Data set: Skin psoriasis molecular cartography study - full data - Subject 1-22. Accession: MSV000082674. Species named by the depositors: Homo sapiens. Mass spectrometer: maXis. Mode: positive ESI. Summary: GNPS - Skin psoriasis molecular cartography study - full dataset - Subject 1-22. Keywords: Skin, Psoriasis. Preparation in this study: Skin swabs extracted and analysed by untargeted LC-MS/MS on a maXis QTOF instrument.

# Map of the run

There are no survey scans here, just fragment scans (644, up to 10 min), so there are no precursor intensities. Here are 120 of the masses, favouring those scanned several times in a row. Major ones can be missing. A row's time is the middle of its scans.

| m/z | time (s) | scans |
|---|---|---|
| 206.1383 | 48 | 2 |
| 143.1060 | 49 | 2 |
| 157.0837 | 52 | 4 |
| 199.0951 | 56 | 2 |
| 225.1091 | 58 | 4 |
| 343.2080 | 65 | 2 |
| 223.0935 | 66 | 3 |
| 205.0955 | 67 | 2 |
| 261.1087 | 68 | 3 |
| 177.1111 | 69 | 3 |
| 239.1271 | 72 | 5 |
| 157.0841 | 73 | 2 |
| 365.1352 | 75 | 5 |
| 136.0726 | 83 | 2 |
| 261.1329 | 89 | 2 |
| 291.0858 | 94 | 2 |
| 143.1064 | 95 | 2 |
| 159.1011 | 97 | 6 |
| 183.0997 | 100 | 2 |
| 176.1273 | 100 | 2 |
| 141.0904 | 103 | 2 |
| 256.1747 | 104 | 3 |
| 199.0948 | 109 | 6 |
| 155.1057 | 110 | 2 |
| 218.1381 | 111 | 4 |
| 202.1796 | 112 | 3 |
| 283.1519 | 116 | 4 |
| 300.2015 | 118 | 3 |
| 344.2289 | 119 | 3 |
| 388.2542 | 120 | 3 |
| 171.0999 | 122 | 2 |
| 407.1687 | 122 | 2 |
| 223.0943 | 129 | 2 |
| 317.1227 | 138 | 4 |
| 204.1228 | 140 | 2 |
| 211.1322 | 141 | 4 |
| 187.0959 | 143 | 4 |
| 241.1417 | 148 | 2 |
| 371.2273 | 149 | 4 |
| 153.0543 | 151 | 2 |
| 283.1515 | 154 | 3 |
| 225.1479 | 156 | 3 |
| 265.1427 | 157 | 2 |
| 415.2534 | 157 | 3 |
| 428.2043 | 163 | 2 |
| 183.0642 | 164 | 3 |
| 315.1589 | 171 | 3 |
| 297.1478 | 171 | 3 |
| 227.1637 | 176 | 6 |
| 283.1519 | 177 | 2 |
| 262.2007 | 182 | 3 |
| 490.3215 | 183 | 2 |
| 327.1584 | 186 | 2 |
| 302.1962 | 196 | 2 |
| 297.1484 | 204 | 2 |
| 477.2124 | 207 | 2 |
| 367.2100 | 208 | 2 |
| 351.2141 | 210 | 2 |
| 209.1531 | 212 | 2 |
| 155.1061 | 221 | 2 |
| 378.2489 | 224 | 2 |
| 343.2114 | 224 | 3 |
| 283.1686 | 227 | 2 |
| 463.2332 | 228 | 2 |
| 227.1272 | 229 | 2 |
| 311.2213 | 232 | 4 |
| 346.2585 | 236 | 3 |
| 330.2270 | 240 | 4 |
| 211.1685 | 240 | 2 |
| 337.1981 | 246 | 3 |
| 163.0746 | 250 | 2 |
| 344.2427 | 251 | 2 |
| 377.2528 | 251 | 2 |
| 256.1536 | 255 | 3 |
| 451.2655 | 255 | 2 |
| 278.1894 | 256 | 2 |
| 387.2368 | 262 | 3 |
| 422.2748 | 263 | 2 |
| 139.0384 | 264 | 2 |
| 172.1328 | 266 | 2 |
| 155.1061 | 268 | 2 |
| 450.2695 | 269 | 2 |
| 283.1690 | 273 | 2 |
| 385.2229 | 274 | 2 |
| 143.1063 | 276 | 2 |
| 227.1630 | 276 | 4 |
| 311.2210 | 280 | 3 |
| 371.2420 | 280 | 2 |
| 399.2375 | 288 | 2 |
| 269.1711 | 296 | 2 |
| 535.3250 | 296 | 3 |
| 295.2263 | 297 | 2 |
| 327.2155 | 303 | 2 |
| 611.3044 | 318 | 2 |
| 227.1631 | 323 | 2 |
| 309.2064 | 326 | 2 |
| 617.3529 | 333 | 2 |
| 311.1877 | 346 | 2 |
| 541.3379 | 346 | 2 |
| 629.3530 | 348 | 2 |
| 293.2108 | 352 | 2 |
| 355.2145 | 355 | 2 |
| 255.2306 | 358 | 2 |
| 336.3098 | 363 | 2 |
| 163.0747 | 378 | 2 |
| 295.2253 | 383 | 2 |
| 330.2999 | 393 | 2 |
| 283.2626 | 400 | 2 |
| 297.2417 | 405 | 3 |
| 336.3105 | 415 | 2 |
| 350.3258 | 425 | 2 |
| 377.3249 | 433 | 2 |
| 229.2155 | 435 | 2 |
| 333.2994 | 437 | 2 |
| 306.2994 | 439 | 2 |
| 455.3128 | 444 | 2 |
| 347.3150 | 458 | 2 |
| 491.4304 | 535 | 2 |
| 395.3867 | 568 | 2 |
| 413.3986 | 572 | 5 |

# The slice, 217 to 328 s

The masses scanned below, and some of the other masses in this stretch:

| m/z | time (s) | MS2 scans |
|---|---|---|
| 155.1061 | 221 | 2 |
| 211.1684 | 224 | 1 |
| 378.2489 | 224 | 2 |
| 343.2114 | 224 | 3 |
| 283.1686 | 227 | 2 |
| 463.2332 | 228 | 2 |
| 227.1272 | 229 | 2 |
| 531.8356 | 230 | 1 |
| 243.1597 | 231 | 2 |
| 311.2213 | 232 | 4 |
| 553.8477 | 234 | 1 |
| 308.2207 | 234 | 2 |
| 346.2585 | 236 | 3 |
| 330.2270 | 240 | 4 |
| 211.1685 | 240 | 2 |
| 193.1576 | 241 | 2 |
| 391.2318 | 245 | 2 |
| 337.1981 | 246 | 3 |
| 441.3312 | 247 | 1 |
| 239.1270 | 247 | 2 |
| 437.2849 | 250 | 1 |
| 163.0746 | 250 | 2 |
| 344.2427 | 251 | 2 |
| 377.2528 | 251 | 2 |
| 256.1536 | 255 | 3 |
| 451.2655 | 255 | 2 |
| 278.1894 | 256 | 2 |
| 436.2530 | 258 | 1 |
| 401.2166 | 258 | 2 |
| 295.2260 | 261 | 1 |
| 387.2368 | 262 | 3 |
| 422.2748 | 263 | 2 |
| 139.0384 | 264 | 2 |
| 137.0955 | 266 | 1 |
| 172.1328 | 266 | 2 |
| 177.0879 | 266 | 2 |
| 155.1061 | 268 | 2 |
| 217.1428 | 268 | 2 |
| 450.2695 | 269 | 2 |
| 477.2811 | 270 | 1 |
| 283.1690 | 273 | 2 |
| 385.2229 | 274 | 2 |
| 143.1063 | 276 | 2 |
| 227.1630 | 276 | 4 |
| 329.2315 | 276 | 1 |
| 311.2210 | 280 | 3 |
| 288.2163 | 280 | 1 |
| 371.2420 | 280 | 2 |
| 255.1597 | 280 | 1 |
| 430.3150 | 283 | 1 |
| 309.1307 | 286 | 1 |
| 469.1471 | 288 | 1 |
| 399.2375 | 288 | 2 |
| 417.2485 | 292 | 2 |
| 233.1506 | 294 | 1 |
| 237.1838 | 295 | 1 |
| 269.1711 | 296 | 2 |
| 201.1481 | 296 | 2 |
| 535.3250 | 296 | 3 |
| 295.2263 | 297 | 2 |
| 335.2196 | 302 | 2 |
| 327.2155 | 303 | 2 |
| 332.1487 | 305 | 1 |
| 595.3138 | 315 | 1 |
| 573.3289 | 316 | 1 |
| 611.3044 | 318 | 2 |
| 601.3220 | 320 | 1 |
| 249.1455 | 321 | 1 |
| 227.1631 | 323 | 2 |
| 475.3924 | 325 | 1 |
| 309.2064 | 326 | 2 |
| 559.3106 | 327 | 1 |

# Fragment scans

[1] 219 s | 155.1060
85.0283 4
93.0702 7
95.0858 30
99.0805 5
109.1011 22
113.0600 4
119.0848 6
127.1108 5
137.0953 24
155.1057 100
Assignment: C9H15O2+; most likely C9H14O2 as [M+H]+. No structure assigned. Estimated probability 0.90.
Candidates for C9H14O2 [M+H]+, with the chance of each:
  14% 5-pent-1-enyloxolan-2-one, CCCC=CC1CCC(=O)O1
  4% 5-(3-methylbut-1-enyl)oxolan-2-one, CC(C)C=CC1CCC(=O)O1
  82% other
Peak assignments:
  85.0283 C4H5O2+
  93.0702 C7H9+
  95.0858 C7H11+
  99.0805 C6H11O+
  109.1011 C8H13+
  113.0600 C6H9O2+
  119.0848 C9H11+
  127.1108 C8H15O+
  137.0953 C9H13O+
  155.1057 C9H15O2+ precursor

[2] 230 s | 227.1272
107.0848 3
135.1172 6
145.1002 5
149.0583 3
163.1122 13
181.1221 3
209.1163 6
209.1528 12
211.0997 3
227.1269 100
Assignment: Ion formula C12H19O4+; adduct and structure open. Estimated probability 0.99.
Peak assignments:
  107.0848 C8H11+
  135.1172 C10H15+
  145.1002 C11H13+
  149.0583 C9H9O2+
  163.1122 C11H15O+
  181.1221 C11H17O2+
  209.1163 C12H17O3+
  227.1269 C12H19O4+ precursor

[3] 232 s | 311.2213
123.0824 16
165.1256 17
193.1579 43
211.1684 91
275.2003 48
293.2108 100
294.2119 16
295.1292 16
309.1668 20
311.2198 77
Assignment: Ion formula C18H31O4+; adduct and structure open. Estimated probability 0.99.
Peak assignments:
  193.1579 C13H21O+
  211.1684 C13H23O2+
  275.2003 C18H27O2+
  293.2108 C18H29O3+
  311.2198 C18H31O4+ precursor

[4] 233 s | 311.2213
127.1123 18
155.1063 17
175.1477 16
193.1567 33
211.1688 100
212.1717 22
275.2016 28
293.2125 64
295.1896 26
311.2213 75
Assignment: Ion formula C18H31O4+; adduct and structure open. Estimated probability 0.99.
Peak assignments:
  127.1123 C8H15O+
  155.1063 C9H15O2+
  175.1477 C13H19+
  193.1567 C13H21O+
  211.1688 C13H23O2+
  275.2016 C18H27O2+
  293.2125 C18H29O3+
  295.1896 C17H27O4+
  311.2213 C18H31O4+ precursor

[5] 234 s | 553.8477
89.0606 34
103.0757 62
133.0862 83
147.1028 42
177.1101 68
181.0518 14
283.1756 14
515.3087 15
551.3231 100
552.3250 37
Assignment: By mass alone: 133.0862 C6H13O3+, 103.0757 C5H11O2+, 89.0606 C4H9O2+. Commonly read as 133.0862 (polyethylene glycol unit), 89.0606 (polyethylene glycol unit), though other structures fit.

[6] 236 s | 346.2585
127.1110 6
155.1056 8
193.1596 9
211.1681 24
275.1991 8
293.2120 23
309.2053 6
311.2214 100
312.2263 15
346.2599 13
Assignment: C18H36NO5+; most likely C18H32O5 as [M+NH4]+. No structure assigned. Estimated probability 0.98.
Peak assignments:
  127.1110 C8H15O+
  155.1056 C9H15O2+
  211.1681 C13H23O2+
  275.1991 C18H27O2+
  293.2120 C18H29O3+
  311.2214 C18H31O4+
  346.2599 C18H36NO5+ precursor

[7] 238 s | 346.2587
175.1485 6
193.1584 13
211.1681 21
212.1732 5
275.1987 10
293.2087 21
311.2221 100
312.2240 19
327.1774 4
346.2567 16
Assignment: C18H36NO5+; most likely C18H32O5 as [M+NH4]+. No structure assigned. Estimated probability 0.98.
Peak assignments:
  175.1485 C13H19+
  211.1681 C13H23O2+
  275.1987 C18H27O2+
  293.2087 C18H29O3+
  311.2221 C18H31O4+
  346.2567 C18H36NO5+ precursor

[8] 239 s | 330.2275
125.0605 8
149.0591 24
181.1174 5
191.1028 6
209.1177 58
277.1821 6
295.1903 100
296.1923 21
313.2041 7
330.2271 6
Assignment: C17H32NO5+; most likely C17H28O5 as [M+NH4]+. No structure assigned. Estimated probability 0.94.
Peak assignments:
  125.0605 C7H9O2+
  149.0591 C9H9O2+
  295.1903 C17H27O4+
  330.2271 C17H32NO5+ precursor

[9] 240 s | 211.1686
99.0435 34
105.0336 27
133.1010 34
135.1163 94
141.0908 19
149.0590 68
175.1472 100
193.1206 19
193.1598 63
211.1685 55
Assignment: C13H23O2+; most likely C13H22O2 as [M+H]+. No structure assigned. Estimated probability 0.95.
Peak assignments:
  99.0435 C5H7O2+
  133.1010 C10H13+
  135.1163 C10H15+
  141.0908 C8H13O2+
  175.1472 C13H19+
  211.1685 C13H23O2+ precursor

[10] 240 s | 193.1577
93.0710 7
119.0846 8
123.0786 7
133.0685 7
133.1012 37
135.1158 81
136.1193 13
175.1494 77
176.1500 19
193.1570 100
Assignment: Comes out with scan 9, and together they fit one molecule, C13H22O2, as [M+H]+ there and [M+H-H2O]+ here. So this ion is probably C13H21O+.
Candidates for C13H20O [M+H]+, with the chance of each:
  44% Ionone, CC(=O)C=CC1C(C)=CCCC1(C)C
  5% 1-(3-methyl-6-prop-1-en-2-ylcyclohex-2-en-1-yl)propan-2-one, C=C(C)C1CCC(C)=CC1CC(C)=O
  51% other
Peak assignments:
  119.0846 C9H11+
  133.1012 C10H13+
  135.1158 C10H15+
  193.1570 C13H21O+ precursor

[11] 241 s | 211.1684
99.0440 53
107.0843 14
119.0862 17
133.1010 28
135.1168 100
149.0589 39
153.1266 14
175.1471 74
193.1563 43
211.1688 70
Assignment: Ion formula C13H23O2+; adduct and structure open. Estimated probability 1.00.
Peak assignments:
  99.0440 C5H7O2+
  107.0843 C8H11+
  133.1010 C10H13+
  135.1168 C10H15+
  153.1266 C10H17O+
  175.1471 C13H19+
  211.1688 C13H23O2+ precursor

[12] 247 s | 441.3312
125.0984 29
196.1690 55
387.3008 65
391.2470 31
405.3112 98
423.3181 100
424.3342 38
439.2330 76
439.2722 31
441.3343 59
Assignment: Best ion formula, uncertain: C24H45N2O5+. Estimated probability 0.72.
Peak assignments:
  196.1690 C12H22NO+
  387.3008 C24H39N2O2+
  405.3112 C24H41N2O3+
  423.3181 C24H43N2O4+
  441.3343 C24H45N2O5+ precursor

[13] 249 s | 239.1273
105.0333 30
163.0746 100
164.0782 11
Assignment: C13H19O4+; most likely C13H18O4 as [M+H]+. No structure assigned. Estimated probability 1.00. Class: Benzene and substituted derivatives.
Peak assignments:
  105.0333 C7H5O+
  163.0746 C10H11O2+

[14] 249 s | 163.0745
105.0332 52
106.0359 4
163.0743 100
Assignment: Ion formula C10H11O2+; adduct and structure open. May be an in-source fragment. Estimated probability 1.00.
Peak assignments:
  105.0332 C7H5O+
  163.0743 C10H11O2+ precursor

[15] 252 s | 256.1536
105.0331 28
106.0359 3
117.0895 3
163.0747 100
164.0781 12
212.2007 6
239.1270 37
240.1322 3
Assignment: C13H22NO4+; most likely C13H18O4 as [M+NH4]+. No structure assigned. Estimated probability 0.99. Class: Benzene and substituted derivatives.
Peak assignments:
  105.0331 C7H5O+
  163.0747 C10H11O2+
  239.1270 C13H19O4+

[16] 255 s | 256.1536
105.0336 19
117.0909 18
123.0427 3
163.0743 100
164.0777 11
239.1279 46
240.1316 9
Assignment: Ion formula C13H22NO4+; adduct and structure open. Estimated probability 1.00. Class: Benzene and substituted derivatives.
Peak assignments:
  105.0336 C7H5O+
  117.0909 C6H13O2+
  163.0743 C10H11O2+
  239.1279 C13H19O4+

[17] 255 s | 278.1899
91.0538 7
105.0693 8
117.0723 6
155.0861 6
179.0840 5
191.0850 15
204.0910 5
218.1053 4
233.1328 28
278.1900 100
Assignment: Ion formula C20H24N+; adduct and structure open. Estimated probability 1.00. Class: Dibenzocycloheptenes.
Peak assignments:
  91.0538 C7H7+
  105.0693 C8H9+
  155.0861 C12H11+
  179.0840 C14H11+
  191.0850 C15H11+
  233.1328 C18H17+
  278.1900 C20H24N+ precursor

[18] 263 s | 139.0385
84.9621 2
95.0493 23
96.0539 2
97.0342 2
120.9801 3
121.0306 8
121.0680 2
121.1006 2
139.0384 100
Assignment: C7H7O3+; most likely C7H6O3 as [M+H]+. No structure assigned. A better scan would help confirm this. Estimated probability 0.80.
Peak assignments:
  95.0493 C6H7O+
  139.0384 C7H7O3+ precursor

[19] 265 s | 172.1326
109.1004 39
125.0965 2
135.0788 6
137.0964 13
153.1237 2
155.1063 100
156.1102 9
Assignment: Ion formula C9H18NO2+; adduct and structure open. Estimated probability 1.00.
Peak assignments:
  109.1004 C8H13+
  137.0964 C9H13O+
  155.1063 C9H15O2+

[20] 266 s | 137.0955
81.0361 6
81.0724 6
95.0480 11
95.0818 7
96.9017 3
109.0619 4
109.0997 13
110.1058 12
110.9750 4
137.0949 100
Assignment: Best ion formula, uncertain: C9H13O+. Another ion of the same compound would help confirm this.

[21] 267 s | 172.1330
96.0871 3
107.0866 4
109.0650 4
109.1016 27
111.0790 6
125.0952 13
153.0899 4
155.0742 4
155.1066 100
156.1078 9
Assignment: C9H18NO2+; most likely C9H14O2 as [M+NH4]+. No structure assigned. Estimated probability 0.87.
Peak assignments:
  109.0650 C7H9O+
  109.1016 C8H13+
  111.0790 C7H11O+
  125.0952 C8H13O+
  155.1066 C9H15O2+

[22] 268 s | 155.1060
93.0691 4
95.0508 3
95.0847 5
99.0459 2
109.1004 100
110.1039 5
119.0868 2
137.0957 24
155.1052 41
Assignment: Appears at about the same time as scan 21, and together they fit one molecule, C9H14O2, as [M+NH4]+ there and [M+H]+ here. That would make the ion C9H15O2+.
Peak assignments:
  95.0847 C7H11+
  109.1004 C8H13+
  137.0957 C9H13O+
  155.1052 C9H15O2+ precursor

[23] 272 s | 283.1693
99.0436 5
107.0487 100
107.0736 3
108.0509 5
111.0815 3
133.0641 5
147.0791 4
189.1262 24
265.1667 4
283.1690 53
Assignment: Ion formula C19H23O2+; adduct and structure open. Estimated probability 1.00.
Candidates for C19H24O3 [M+H-H2O]+, with the chance of each:
  10% Centrolobol, Oc1ccc(CCCCC(O)CCc2ccc(O)cc2)cc1
  90% other
Peak assignments:
  99.0436 C5H7O2+
  107.0487 C7H7O+
  133.0641 C9H9O+
  147.0791 C10H11O+
  189.1262 C13H17O+
  283.1690 C19H23O2+ precursor

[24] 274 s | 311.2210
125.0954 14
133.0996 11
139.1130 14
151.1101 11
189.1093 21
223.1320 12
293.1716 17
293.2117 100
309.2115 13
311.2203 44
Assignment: C18H31O4+; most likely C18H30O4 as [M+H]+. No structure assigned. Estimated probability 0.90.
Peak assignments:
  125.0954 C8H13O+
  133.0996 C10H13+
  151.1101 C10H15O+
  223.1320 C13H19O3+
  293.2117 C18H29O3+
  311.2203 C18H31O4+ precursor

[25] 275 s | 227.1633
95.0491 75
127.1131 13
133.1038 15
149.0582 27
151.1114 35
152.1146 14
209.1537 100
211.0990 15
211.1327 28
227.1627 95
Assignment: Ion formula C13H23O3+; adduct and structure open. Estimated probability 0.93.
Peak assignments:
  95.0491 C6H7O+
  151.1114 C10H15O+
  209.1537 C13H21O2+
  211.1327 C12H19O3+
  227.1627 C13H23O3+ precursor

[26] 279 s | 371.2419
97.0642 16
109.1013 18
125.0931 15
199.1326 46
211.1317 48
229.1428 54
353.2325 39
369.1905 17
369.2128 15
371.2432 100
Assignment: C20H35O6+ fits the precursor's mass; [M+H]+ of C20H34O6. Structure not assigned.
Peak assignments:
  97.0642 C6H9O+
  109.1013 C8H13+
  199.1326 C11H19O3+
  211.1317 C12H19O3+
  229.1428 C12H21O4+
  353.2325 C20H33O5+
  371.2432 C20H35O6+ precursor

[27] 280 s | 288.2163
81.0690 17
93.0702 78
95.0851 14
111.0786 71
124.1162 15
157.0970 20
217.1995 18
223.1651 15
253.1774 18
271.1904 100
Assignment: Ion formula C15H30NO4+; adduct and structure open. Estimated probability 0.97.
Peak assignments:
  81.0690 C6H9+
  93.0702 C7H9+
  95.0851 C7H11+
  253.1774 C15H25O3+
  271.1904 C15H27O4+

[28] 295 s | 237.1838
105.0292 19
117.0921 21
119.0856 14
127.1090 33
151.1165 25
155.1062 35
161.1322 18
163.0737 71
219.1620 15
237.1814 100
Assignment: By mass alone: 161.1322 C12H17+, 119.0856 C9H11+.

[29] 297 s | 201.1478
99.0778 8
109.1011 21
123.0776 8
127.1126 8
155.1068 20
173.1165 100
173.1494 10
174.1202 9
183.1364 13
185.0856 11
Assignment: Ion formula C11H21O3+; adduct and structure open. Estimated probability 0.97.
Candidates for C11H20O3 [M+H]+, with the chance of each:
  11% ethyl 8-oxononanoate, CCOC(=O)CCCCCCC(C)=O
  4% ethyl 7-oxononanoate, CCOC(=O)CCCCCC(=O)CC
  85% other
Peak assignments:
  109.1011 C8H13+
  127.1126 C8H15O+
  155.1068 C9H15O2+
  173.1165 C9H17O3+
  183.1364 C11H19O2+

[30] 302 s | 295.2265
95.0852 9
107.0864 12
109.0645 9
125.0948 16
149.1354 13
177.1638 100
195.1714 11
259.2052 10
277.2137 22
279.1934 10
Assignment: Ion formula C18H31O3+; adduct and structure open. Estimated probability 0.99.
Peak assignments:
  95.0852 C7H11+
  107.0864 C8H11+
  109.0645 C7H9O+
  125.0948 C8H13O+
  177.1638 C13H21+
  259.2052 C18H27O+
  277.2137 C18H29O2+
  279.1934 C17H27O3+

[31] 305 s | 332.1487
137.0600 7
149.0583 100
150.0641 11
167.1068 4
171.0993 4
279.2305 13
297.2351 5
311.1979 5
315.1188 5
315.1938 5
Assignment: Ion formula C18H22NO5+; adduct and structure open. Estimated probability 0.96.
Peak assignments:
  137.0600 C8H9O2+
  149.0583 C9H9O2+
  167.1068 C10H15O2+

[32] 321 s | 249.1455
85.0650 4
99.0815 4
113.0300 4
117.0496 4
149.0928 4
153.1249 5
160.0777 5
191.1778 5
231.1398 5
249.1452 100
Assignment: Ion formula C13H22NaO3+; adduct and structure open. Another ion of the same compound would help confirm this.

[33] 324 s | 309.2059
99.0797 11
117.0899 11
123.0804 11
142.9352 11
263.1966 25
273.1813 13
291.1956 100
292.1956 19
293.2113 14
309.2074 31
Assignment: Ion formula C18H29O4+; adduct and structure open. Estimated probability 0.99.
Peak assignments:
  99.0797 C6H11O+
  117.0899 C6H13O2+
  123.0804 C8H11O+
  291.1956 C18H27O3+
  309.2074 C18H29O4+ precursor

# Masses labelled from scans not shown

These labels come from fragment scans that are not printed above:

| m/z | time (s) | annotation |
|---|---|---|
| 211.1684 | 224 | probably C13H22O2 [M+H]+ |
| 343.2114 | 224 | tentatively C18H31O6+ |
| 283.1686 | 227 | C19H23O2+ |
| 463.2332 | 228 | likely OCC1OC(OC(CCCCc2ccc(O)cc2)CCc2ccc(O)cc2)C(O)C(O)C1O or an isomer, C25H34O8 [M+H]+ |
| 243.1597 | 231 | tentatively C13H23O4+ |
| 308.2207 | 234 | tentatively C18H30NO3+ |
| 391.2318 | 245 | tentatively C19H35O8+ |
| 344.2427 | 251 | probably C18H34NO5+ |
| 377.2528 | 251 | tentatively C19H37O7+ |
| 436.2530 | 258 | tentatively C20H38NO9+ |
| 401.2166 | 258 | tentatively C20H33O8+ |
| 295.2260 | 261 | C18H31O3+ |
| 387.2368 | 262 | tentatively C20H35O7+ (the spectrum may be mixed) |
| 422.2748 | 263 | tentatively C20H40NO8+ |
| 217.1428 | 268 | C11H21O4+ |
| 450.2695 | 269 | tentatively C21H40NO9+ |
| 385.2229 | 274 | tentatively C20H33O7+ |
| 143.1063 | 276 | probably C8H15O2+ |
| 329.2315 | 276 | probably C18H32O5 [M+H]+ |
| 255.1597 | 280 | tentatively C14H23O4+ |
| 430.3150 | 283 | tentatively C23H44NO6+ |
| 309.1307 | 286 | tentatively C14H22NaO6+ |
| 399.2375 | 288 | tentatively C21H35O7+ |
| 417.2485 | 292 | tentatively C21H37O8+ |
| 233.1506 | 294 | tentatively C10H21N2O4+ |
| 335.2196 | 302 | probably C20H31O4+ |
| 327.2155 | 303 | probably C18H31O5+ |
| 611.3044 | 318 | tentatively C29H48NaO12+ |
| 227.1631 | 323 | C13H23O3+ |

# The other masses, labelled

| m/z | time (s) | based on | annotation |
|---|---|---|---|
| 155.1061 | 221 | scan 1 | probably C9H14O2 [M+H]+ |
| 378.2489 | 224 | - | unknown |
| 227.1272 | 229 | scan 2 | C12H19O4+ |
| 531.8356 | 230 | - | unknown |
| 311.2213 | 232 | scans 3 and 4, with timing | probably [M+H-H2O]+ of the molecule that gives 346.2585 (C18H32O5) |
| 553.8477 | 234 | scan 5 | unknown |
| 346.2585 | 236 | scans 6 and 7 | probably C18H32O5 [M+NH4]+ |
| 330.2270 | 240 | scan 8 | probably C17H28O5 [M+NH4]+ |
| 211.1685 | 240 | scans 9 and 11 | probably C13H22O2 [M+H]+ |
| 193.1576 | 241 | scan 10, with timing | probably [M+H-H2O]+ of the molecule that gives 211.1685 (C13H22O2) |
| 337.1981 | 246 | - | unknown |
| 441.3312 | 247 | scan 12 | tentatively C24H45N2O5+ |
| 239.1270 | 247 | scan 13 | probably C13H18O4 [M+H]+ |
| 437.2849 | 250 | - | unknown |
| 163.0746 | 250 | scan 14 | C10H11O2+ |
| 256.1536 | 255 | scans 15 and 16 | probably C13H18O4 [M+NH4]+ |
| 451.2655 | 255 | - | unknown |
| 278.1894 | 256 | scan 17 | C20H24N+ |
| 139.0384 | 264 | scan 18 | probably C7H6O3 [M+H]+ |
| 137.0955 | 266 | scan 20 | tentatively C9H13O+ |
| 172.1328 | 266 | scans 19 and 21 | probably C9H14O2 [M+NH4]+ |
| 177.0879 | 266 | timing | probably [M+Na]+ of the molecule that gives 172.1328 (C9H14O2) |
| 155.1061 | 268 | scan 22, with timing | probably [M+H]+ of the molecule that gives 172.1328 (C9H14O2) |
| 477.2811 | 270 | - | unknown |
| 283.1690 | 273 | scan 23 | C19H23O2+ |
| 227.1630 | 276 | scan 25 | C13H23O3+ |
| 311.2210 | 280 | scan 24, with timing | probably [M+H-H2O]+ of the molecule that gives 329.2315 (C18H32O5) |
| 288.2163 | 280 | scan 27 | C15H30NO4+ |
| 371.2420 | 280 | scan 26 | probably C20H34O6 [M+H]+ |
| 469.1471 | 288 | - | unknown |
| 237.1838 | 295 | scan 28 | unknown |
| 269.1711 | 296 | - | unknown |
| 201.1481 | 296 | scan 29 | C11H21O3+ |
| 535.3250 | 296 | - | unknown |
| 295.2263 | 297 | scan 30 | C18H31O3+ |
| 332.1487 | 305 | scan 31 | C18H22NO5+ |
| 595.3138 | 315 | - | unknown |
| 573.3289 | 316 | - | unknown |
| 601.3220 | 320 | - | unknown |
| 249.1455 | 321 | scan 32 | probably C13H22NaO3+ |
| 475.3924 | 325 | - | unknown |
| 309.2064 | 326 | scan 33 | C18H29O4+ |
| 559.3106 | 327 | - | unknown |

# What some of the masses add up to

- At 236 s, 2 masses probably come from one molecule, C18H32O5: 346.2585 [M+NH4]+ and 311.2213 [M+H-H2O]+.
- At 240 s, 2 masses probably come from one molecule, C13H22O2: 211.1685 [M+H]+ and 193.1576 [M+H-H2O]+.
- At 266 s, 3 masses probably come from one molecule, C9H14O2: 172.1328 [M+NH4]+, 155.1061 [M+H]+ and 177.0879 [M+Na]+.
- At 276 s, 2 masses probably come from one molecule, C18H32O5: 329.2315 [M+H]+ and 311.2210 [M+H-H2O]+.